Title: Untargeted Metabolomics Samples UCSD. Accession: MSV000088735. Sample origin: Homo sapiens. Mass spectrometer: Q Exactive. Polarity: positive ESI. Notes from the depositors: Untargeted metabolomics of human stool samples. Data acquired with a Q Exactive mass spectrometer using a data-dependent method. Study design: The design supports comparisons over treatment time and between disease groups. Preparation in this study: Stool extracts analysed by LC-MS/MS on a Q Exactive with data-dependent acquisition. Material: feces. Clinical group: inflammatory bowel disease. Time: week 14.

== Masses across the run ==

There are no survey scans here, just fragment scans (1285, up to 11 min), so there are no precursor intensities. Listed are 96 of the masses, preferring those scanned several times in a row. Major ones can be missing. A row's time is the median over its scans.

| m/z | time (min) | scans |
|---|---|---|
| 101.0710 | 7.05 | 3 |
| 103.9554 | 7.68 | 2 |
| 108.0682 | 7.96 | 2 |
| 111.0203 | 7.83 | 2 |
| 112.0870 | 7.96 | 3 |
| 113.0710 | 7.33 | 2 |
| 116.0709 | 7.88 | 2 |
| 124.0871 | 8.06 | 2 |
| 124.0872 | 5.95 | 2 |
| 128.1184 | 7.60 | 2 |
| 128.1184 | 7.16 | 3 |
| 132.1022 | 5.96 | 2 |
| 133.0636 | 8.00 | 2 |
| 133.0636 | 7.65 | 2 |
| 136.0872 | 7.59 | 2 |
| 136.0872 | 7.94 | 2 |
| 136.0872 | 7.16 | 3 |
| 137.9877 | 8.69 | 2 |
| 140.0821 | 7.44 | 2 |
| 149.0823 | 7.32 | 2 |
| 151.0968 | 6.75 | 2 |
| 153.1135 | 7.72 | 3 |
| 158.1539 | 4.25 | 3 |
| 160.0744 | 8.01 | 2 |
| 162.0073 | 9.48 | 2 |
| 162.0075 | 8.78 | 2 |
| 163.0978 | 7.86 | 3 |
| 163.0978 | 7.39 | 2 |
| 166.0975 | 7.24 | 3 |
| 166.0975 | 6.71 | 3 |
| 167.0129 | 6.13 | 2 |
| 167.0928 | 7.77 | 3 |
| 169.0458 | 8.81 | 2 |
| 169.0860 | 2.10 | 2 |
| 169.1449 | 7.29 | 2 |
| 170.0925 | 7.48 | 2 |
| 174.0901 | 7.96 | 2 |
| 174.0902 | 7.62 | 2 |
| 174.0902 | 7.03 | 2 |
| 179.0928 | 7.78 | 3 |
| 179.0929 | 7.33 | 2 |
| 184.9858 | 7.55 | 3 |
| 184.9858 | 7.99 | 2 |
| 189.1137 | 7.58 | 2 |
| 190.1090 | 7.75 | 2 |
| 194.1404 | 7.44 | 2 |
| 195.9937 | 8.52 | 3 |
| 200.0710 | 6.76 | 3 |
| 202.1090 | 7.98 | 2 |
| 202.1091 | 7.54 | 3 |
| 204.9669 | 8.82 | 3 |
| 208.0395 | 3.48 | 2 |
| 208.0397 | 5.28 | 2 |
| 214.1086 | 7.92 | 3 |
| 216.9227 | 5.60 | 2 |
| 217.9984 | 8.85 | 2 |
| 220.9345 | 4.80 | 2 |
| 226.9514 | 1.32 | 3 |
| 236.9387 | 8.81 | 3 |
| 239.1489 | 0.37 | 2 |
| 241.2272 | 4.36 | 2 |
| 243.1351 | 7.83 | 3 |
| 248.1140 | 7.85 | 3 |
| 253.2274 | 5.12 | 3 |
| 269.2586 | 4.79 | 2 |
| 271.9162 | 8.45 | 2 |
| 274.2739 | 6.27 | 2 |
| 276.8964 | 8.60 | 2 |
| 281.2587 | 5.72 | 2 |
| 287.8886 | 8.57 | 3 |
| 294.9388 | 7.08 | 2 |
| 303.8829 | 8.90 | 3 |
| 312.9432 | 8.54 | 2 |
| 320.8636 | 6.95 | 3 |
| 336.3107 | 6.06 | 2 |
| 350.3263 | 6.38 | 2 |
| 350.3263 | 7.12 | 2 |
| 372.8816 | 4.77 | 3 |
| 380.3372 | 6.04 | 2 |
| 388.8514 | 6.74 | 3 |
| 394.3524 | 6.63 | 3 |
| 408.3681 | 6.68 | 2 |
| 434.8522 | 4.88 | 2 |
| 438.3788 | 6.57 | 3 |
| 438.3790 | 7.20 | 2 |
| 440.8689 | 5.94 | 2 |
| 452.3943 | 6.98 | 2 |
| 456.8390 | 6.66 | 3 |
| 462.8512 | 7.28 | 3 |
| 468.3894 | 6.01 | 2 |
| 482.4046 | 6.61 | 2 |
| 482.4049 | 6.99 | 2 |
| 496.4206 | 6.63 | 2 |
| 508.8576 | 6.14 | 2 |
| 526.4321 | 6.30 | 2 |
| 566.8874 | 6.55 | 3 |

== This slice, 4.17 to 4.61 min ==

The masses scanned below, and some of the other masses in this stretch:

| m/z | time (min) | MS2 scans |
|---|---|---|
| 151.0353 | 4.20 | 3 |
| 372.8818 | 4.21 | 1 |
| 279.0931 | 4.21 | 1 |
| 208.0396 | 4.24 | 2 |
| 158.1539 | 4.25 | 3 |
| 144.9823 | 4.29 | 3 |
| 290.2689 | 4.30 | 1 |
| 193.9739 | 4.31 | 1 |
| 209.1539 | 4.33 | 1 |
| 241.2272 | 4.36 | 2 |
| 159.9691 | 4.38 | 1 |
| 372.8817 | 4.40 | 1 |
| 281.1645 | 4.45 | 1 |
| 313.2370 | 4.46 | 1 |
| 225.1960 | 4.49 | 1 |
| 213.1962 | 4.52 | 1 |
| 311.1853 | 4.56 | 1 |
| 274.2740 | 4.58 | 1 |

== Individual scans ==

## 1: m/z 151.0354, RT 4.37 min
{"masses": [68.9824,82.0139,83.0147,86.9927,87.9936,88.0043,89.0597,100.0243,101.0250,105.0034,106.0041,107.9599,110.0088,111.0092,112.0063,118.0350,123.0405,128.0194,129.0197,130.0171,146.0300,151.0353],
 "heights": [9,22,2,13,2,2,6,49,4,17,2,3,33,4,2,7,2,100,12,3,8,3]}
Reads as magnesium adduct ion (MgC5H7N2O2+). Estimated probability 0.79.

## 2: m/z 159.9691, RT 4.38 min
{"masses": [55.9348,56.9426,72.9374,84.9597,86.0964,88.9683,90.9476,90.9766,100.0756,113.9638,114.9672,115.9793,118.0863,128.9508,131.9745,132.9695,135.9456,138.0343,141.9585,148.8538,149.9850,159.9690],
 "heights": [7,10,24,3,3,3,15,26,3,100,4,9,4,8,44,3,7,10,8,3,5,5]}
Likely inorganic or metal-containing ion. Estimated probability 0.80.

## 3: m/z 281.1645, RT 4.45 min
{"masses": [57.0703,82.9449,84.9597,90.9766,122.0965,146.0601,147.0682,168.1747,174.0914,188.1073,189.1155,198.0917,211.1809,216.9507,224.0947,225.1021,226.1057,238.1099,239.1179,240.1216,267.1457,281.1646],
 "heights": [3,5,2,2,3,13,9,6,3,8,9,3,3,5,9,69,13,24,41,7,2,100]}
Best ion formula, uncertain: C18H21N2O+. Estimated probability 0.73.
Peak assignments: 281.1646 = C18H21N2O+ precursor; 239.1179 = C15H15N2O+ (loss of C3H6); 238.1099 = C15H14N2O+•; 225.1021 = C14H13N2O+ (loss of C4H8); 224.0947 = C14H12N2O+•; 189.1155 = C12H15NO+•; 188.1073 = C12H14NO+ (loss of C6H7N); 174.0914 = C11H12NO+ (loss of C7H9N); 147.0682 = C9H9NO+•; 146.0601 = C9H8NO+ (loss of C9H13N); 122.0965 = C8H12N+ (loss of C10H9NO)

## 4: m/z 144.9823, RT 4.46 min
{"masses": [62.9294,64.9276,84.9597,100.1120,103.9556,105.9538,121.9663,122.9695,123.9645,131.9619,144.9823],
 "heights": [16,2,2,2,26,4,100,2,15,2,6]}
Likely inorganic or metal-containing ion. Estimated probability 0.80.

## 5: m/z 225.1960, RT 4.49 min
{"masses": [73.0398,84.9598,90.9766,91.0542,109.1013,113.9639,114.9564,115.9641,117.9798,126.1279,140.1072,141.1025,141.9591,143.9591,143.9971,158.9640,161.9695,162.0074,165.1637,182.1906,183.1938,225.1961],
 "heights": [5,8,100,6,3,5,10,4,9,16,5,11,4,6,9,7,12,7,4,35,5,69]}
Best ion formula, uncertain: C13H25N2O+. This spectrum alone may not be enough to confirm it.

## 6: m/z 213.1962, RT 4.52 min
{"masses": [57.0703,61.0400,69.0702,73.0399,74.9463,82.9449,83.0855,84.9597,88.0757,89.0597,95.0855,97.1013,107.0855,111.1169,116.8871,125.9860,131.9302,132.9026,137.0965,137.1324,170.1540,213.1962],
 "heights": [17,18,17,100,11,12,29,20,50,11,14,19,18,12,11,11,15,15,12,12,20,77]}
Ion C12H25N2O+, likely [M+H]+ of C12H24N2O; structure open. Estimated probability 0.83.
Candidates for C12H24N2O [M+H]+, with the chance of each: C=CCCCCCCCCCNC(N)=O (in silico) (10%); something else (90%)
Peak assignments: 213.1962 = C12H25N2O+ precursor; 170.1540 = C10H20NO+ (loss of C2H5N); 137.1324 = C10H17+ (loss of C2H8N2O); 111.1169 = C8H15+ (loss of C4H10N2O); 107.0855 = C8H11+; 97.1013 = C7H13+ (loss of C5H12N2O); 95.0855 = C7H11+ (loss of C5H14N2O); 88.0757 = C4H10NO+ (loss of C8H15N); 83.0855 = C6H11+ (loss of C6H14N2O); 73.0399 = C2H5N2O+ (loss of C10H20); 69.0702 = C5H9+ (loss of C7H16N2O); 57.0703 = C4H9+ (loss of C8H16N2O)

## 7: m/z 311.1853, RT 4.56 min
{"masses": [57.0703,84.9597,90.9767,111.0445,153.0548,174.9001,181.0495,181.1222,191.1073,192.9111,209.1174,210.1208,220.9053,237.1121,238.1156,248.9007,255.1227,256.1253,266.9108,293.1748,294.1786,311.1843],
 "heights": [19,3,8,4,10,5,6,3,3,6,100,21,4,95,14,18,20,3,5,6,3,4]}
Ion C17H27O5+, likely [M+H]+ of C17H26O5; structure open. Estimated probability 0.80.
Peak assignments: 311.1843 = C17H27O5+ precursor; 293.1748 = C17H25O4+ (loss of H2O); 255.1227 = C13H19O5+ (loss of C4H8); 237.1121 = C13H17O4+ (loss of C4H10O); 209.1174 = C12H17O3+ (loss of C5H10O2); 181.0495 = C9H9O4+ (loss of C8H18O); 153.0548 = C8H9O3+ (loss of C9H18O2); 57.0703 = C4H9+

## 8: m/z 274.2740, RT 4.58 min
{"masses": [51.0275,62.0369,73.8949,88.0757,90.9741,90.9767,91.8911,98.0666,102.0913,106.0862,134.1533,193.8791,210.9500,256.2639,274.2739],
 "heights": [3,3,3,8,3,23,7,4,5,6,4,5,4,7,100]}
The ion is C16H36NO2+.

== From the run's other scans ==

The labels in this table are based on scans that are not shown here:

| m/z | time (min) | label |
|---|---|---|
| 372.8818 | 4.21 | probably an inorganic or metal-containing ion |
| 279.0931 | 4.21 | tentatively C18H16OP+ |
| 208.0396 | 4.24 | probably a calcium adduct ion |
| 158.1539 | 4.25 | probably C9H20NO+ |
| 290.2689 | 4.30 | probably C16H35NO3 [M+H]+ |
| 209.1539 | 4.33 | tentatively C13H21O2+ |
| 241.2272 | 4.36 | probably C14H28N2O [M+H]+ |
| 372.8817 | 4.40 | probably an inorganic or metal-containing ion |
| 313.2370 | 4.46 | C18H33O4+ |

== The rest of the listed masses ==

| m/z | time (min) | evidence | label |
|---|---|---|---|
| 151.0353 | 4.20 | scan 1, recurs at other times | probably a magnesium adduct ion (perhaps background, or a peak's tail) |
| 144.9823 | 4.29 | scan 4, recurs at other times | probably an inorganic or metal-containing ion (perhaps background, or a peak's tail) |
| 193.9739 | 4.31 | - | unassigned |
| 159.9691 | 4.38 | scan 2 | probably an inorganic or metal-containing ion |
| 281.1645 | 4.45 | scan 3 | tentatively C18H21N2O+ |
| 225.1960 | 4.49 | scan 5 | tentatively C13H25N2O+ |
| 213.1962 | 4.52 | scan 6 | probably C12H24N2O [M+H]+ |
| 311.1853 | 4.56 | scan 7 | probably C17H26O5 [M+H]+ |
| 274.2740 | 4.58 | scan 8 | probably C16H36NO2+ |